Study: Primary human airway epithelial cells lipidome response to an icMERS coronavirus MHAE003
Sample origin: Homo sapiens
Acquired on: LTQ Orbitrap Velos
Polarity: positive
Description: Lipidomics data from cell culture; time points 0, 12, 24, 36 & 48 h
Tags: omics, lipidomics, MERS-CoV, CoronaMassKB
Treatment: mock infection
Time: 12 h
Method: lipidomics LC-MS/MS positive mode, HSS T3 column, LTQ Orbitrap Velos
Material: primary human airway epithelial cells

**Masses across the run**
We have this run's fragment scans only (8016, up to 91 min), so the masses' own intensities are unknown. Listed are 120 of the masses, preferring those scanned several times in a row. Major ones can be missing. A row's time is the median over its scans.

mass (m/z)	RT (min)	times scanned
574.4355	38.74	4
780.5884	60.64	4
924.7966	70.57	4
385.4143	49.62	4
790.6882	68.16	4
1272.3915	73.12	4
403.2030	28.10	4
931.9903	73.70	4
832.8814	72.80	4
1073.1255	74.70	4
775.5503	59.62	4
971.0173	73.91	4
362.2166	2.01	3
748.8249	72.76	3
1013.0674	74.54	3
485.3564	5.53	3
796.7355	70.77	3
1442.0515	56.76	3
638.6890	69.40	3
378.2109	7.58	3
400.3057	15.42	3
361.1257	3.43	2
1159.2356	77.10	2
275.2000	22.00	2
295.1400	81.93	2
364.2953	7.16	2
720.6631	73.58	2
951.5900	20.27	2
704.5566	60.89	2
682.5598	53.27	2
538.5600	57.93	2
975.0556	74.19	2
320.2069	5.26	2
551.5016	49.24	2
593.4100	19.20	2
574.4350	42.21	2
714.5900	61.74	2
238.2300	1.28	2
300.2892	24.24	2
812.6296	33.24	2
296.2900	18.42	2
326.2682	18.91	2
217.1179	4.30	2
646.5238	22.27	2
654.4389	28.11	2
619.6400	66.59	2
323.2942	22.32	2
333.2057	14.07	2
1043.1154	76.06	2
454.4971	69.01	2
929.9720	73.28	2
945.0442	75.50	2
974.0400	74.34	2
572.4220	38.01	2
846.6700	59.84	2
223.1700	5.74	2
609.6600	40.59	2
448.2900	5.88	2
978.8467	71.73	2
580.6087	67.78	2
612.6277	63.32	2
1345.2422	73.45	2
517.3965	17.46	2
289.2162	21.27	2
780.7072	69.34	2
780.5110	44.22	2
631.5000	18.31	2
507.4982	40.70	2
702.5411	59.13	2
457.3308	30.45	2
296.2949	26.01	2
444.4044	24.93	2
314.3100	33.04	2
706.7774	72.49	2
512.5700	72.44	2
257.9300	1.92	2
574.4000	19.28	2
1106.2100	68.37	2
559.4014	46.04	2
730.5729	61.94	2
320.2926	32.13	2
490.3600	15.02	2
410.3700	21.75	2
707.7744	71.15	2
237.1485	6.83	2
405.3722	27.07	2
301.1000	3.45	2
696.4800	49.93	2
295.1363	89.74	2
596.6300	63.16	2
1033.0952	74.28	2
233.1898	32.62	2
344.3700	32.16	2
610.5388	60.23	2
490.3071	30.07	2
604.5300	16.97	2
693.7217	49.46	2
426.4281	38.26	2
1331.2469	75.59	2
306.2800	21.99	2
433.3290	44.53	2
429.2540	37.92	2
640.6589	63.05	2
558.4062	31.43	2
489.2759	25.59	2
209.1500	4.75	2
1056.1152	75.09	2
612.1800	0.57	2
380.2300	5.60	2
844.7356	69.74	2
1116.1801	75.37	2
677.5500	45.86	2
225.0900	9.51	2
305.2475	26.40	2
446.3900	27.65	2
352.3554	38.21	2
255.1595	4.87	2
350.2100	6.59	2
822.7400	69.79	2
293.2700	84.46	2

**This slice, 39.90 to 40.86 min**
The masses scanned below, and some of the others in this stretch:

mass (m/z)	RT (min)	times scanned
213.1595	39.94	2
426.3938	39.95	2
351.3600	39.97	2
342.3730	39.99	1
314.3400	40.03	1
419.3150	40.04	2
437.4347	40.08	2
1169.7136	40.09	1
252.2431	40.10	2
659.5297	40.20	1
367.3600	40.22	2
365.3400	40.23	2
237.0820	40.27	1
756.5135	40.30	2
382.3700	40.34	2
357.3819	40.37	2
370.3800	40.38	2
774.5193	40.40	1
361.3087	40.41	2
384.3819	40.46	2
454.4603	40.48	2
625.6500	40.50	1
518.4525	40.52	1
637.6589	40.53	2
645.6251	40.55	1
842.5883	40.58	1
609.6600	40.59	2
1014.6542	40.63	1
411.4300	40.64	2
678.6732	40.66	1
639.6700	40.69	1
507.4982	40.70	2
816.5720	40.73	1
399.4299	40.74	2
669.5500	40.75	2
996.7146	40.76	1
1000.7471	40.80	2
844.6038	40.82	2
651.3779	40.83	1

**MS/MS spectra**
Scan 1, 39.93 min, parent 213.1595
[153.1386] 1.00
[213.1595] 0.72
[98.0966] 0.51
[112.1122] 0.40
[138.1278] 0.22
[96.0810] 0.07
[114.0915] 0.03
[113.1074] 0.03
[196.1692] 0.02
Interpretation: Ion C11H21N2O2+, likely [M+H]+ of C11H20N2O2; structure open. Estimated probability 0.90.
Fragment ions: 213.1595 precursor | 153.1386 C9H17N2+ (C2H4O2 lost) | 138.1278 C9H16N+ (C2H5NO2 lost) | 112.1122 C7H14N+ | 98.0966 C6H12N+ | 96.0810 C6H10N+

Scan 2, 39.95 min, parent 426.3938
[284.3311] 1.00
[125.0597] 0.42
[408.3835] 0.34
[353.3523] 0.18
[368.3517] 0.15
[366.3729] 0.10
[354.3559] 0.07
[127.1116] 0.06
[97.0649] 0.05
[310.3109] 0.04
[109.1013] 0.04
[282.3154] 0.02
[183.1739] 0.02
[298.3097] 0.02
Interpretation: Ion C26H52NO3+, likely [M+H]+ of C26H51NO3; structure open. Estimated probability 0.94.
Fragment ions: 408.3835 C26H50NO2+ (H2O lost) | 368.3517 C23H46NO2+ (C3H6O lost) | 366.3729 C24H48NO+ (C2H4O2 lost) | 284.3311 C19H42N+ | 127.1116 C8H15O+ | 125.0597 C7H9O2+ | 97.0649 C6H9O+

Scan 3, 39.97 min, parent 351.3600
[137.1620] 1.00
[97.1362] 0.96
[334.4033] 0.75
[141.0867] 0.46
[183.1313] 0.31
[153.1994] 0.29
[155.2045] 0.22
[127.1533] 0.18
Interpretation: Ion formula probably C24H47O+. A better scan would help confirm this. Much of the strong signal is not assigned to this ion.

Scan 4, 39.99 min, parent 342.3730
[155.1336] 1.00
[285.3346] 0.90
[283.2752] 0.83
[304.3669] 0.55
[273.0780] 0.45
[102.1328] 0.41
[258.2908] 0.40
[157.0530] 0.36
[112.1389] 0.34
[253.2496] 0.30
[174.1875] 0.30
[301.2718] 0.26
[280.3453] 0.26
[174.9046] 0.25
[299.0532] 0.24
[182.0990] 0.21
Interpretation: Ion formula probably C22H48NO+. A better scan would help confirm this. Much of the strong signal is not assigned to this ion.

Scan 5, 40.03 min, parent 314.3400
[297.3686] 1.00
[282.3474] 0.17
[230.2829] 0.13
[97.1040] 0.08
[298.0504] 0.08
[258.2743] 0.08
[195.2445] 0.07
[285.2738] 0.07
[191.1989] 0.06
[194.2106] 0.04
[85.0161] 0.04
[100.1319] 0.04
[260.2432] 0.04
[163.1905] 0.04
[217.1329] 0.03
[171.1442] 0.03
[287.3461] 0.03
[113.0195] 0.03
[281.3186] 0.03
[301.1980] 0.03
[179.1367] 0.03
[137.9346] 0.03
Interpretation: Ion formula probably C20H44NO+. A better scan would help confirm this. Much of the strong signal is not assigned to this ion.

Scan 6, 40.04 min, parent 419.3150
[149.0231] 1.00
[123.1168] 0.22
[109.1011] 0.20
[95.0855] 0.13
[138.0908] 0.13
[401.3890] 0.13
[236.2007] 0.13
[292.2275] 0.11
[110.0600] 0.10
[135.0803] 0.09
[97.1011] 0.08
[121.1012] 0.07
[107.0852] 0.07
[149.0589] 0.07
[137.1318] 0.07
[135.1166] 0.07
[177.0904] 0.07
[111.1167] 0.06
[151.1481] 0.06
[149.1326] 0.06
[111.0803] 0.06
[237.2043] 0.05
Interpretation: Ion C26H43O4+, likely [M+H]+ of C26H42O4; structure open. Estimated probability 0.73. Class: Benzene and substituted derivatives.
Fragment ions: 177.0904 C11H13O2+ | 151.1481 C11H19+ | 149.1326 C11H17+ | 149.0589 C9H9O2+ | 149.0231 C8H5O3+ | 137.1318 C10H17+ | 135.1166 C10H15+ | 135.0803 C9H11O+ | 123.1168 C9H15+ | 121.1012 C9H13+ | 111.1167 C8H15+ | 111.0803 C7H11O+ | 109.1011 C8H13+ | 107.0852 C8H11+ | 97.1011 C7H13+ | 95.0855 C7H11+

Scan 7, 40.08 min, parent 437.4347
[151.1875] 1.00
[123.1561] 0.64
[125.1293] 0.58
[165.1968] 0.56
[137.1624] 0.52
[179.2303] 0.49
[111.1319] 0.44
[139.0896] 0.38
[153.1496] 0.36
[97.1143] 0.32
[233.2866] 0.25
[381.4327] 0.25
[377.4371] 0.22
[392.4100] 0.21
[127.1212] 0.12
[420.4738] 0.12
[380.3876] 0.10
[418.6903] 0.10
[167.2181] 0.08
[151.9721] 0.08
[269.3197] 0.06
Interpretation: Ion formula C29H57O2+; adduct and structure open. A better scan would help confirm this. Much of the strong signal is not assigned to this ion.

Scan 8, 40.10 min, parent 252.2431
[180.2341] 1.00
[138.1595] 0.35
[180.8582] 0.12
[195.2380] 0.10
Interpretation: Ion formula C15H30N3+; adduct and structure open. A better scan would help confirm this. Much of the strong signal is not assigned to this ion.

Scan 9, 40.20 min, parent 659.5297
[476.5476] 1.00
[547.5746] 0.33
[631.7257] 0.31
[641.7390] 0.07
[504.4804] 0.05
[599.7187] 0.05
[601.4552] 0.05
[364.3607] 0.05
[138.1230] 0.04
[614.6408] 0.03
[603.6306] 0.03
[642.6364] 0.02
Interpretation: Reads as inorganic or metal-containing ion. A better scan would help confirm this. Estimated probability 0.76.

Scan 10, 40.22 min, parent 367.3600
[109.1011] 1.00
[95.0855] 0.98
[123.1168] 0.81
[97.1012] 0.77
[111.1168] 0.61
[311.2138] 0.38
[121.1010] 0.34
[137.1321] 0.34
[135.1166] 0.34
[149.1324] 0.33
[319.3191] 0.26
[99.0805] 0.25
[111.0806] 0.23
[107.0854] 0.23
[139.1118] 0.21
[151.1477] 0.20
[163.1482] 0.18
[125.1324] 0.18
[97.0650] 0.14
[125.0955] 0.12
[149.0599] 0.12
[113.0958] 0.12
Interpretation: Low-mass fragments fit 163.1482 C12H19+, 151.1477 C11H19+, 149.1324 C11H17+, 137.1321 C10H17+, 135.1166 C10H15+, 125.1324 C9H17+, 123.1168 C9H15+, 121.1010 C9H13+, 111.1168 C8H15+, 109.1011 C8H13+, 107.0854 C8H11+, 97.1012 C7H13+, 95.0855 C7H11+. No confident formula. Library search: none.

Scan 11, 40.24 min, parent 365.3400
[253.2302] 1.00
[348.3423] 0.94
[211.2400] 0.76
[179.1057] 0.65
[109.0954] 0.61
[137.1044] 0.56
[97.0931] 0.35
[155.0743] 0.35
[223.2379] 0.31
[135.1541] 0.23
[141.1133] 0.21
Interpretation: Ion formula C24H45O2+; adduct and structure open. A better scan would help confirm this. Much of the strong signal is not assigned to this ion.

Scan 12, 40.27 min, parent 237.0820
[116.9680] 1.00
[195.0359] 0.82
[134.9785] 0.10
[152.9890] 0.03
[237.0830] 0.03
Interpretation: Reads as inorganic or metal-containing ion. Estimated probability 0.93.

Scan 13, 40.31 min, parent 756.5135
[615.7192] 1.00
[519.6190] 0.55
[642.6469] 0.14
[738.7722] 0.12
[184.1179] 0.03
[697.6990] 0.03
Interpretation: Ion formula C41H75NO9P+; adduct and structure open. A better scan would help confirm this. Much of the strong signal is not assigned to this ion.

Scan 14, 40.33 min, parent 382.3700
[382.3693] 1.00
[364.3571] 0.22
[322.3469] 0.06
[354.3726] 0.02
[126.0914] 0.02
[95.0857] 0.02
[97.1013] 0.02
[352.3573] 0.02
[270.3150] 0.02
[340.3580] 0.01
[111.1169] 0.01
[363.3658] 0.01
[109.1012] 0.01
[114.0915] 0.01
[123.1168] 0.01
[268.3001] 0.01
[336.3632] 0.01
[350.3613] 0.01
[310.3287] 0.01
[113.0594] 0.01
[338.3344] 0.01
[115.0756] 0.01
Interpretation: Ion formula probably C24H48NO2+. Estimated probability 0.76.
Fragment ions: 382.3693 precursor | 364.3571 C24H46NO+ (H2O lost) | 354.3726 C23H48NO+ (CO lost) | 352.3573 C23H46NO+ (CH2O lost) | 340.3580 C22H46NO+ (C2H2O lost) | 336.3632 C23H46N+ (CH2O2 lost) | 322.3469 C22H44N+ (C2H4O2 lost) | 270.3150 C18H40N+ | 268.3001 C18H38N+ | 126.0914 C7H12NO+ | 123.1168 C9H15+ | 114.0915 C6H12NO+ | 111.1169 C8H15+ | 109.1012 C8H13+ | 97.1013 C7H13+ | 95.0857 C7H11+

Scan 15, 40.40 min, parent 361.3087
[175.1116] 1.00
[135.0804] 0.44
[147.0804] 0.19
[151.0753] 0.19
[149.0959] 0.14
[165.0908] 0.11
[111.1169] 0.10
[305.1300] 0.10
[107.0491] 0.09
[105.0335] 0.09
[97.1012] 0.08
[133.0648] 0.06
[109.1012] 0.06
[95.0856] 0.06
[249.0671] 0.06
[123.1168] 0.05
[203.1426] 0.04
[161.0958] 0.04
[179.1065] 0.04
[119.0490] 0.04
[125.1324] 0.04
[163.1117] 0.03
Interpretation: Ranked ion formulas (unconfirmed): C24H41O2+ 0.61. If C24H41O2+: assigned ions: 203.1426 C14H19O+, 179.1065 C11H15O2+, 175.1116 C12H15O+, 165.0908 C10H13O2+, 161.0958 C11H13O+, 151.0753 C9H11O2+, 149.0959 C10H13O+, 147.0804 C10H11O+, 135.0804 C9H11O+, 133.0648 C9H9O+, 123.1168 C9H15+, 119.0490 C8H7O+, 111.1169 C8H15+, 109.1012 C8H13+, 107.0491 C7H7O+, 105.0335 C7H5O+, 97.1012 C7H13+, 95.0856 C7H11+. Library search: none.

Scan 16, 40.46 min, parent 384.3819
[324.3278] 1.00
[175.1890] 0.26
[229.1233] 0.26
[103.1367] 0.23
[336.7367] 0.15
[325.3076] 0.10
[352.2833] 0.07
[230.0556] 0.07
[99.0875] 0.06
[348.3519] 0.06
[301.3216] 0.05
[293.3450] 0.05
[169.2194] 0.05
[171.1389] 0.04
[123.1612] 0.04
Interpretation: Ion formula C24H50NO2+; adduct and structure open. Estimated probability 0.95.
Fragment ions: 325.3076 C21H41O2+ (C3H9N lost) | 324.3278 C21H42NO+ (C3H8O lost) | 171.1389 C10H19O2+

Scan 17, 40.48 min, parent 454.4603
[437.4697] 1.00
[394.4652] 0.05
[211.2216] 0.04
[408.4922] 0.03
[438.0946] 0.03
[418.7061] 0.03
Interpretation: Ion formula probably C29H60NO2+. A better scan would help confirm this. Much of the strong signal is not assigned to this ion.

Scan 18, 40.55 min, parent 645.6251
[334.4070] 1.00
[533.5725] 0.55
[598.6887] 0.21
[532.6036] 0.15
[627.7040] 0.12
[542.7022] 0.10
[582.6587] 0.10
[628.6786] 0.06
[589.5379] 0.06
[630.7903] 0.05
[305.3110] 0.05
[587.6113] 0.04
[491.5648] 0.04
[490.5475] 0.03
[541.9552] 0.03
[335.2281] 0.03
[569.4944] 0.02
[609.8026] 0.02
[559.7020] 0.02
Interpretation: Ion formula probably C40H82N2NaO2+. Another ion of the same compound would help confirm this.

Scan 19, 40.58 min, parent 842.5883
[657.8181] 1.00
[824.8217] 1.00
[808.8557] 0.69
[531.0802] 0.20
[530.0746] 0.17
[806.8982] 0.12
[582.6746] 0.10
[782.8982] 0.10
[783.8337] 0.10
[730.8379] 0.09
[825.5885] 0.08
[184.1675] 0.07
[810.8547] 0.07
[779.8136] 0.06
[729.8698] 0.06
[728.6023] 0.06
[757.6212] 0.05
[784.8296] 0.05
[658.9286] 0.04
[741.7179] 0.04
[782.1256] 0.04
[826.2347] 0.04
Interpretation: Ion formula probably C46H85NO10P+. A better scan would help confirm this. Much of the strong signal is not assigned to this ion.

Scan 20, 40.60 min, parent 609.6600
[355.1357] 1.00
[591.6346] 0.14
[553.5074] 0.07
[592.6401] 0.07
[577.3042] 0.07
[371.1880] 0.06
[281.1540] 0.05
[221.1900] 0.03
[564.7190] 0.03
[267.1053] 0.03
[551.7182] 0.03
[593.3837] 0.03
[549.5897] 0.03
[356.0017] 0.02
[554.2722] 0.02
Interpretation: Reads as siloxane background ion. A better scan would help confirm this. Estimated probability 0.93.

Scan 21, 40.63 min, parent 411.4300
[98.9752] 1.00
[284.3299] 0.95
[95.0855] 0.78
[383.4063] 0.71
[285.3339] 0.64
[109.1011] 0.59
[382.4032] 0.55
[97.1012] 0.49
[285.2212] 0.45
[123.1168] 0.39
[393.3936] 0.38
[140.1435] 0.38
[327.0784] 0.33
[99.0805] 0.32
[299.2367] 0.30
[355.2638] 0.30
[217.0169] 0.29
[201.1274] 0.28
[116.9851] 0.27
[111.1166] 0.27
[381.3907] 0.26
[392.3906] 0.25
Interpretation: Low-mass fragments fit 140.1435 C9H18N+, 123.1168 C9H15+, 111.1166 C8H15+, 109.1011 C8H13+, 97.1012 C7H13+, 95.0855 C7H11+. No confident formula. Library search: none.

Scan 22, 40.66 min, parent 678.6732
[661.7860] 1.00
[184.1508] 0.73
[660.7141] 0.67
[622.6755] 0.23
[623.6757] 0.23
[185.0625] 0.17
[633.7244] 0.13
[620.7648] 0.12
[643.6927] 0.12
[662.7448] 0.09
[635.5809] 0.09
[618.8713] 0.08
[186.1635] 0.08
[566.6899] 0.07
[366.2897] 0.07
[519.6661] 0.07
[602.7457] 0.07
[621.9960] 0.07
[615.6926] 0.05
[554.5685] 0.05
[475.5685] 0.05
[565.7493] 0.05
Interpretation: Ion formula probably C44H88NO3+. A better scan would help confirm this. Much of the strong signal is not assigned to this ion.

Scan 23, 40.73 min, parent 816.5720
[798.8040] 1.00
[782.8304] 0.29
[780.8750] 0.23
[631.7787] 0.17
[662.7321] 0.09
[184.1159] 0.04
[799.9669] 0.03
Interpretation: Ion formula probably C44H83NO10P+. A better scan would help confirm this. Much of the strong signal is not assigned to this ion.

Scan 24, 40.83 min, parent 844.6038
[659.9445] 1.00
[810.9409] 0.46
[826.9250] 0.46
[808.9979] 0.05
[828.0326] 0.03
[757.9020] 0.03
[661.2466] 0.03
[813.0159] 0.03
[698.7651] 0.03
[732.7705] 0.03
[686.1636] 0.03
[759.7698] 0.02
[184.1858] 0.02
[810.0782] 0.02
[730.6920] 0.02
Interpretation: Ion formula probably C46H87NO10P+. A better scan would help confirm this. Much of the strong signal is not assigned to this ion.

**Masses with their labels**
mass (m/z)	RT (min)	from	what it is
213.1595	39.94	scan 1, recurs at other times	probably C11H20N2O2 [M+H]+ (perhaps background, or a peak's tail)
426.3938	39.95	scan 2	probably C26H51NO3 [M+H]+
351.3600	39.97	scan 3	tentatively C24H47O+ (the spectrum may be mixed)
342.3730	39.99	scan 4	tentatively C22H48NO+ (the spectrum may be mixed)
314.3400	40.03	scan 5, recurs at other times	tentatively C20H44NO+ (the spectrum may be mixed) (perhaps background, or a peak's tail)
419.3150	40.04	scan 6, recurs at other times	probably C26H42O4 [M+H]+ (perhaps background, or a peak's tail)
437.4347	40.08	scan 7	probably C29H57O2+ (the spectrum may be mixed)
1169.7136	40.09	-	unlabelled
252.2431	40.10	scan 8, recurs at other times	probably C15H30N3+ (the spectrum may be mixed) (perhaps background, or a peak's tail)
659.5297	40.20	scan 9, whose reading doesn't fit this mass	unlabelled
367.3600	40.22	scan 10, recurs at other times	unlabelled (perhaps background, or a peak's tail)
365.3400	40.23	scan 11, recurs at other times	probably C24H45O2+ (the spectrum may be mixed) (perhaps background, or a peak's tail)
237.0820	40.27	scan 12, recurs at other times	probably an inorganic or metal-containing ion (perhaps background, or a peak's tail)
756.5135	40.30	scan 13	probably C41H75NO9P+ (the spectrum may be mixed)
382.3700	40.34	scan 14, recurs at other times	tentatively C24H48NO2+ (perhaps background, or a peak's tail)
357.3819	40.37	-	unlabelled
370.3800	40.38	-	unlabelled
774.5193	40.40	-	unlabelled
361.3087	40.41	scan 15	unlabelled
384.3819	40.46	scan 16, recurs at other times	C24H50NO2+ (perhaps background, or a peak's tail)
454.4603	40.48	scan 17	tentatively C29H60NO2+ (the spectrum may be mixed)
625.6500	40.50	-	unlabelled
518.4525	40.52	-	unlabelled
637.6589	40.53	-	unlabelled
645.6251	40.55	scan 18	tentatively C40H82N2NaO2+
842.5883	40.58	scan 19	tentatively C46H85NO10P+ (the spectrum may be mixed)
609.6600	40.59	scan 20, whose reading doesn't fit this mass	unlabelled
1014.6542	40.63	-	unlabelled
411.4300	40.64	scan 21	unlabelled
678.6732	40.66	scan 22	tentatively C44H88NO3+ (the spectrum may be mixed)
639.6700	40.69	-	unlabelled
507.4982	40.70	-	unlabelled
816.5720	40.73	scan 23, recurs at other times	tentatively C44H83NO10P+ (the spectrum may be mixed) (perhaps background, or a peak's tail)
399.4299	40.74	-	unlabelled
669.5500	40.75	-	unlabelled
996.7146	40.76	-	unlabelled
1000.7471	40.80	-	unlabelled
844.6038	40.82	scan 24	tentatively C46H87NO10P+ (the spectrum may be mixed)
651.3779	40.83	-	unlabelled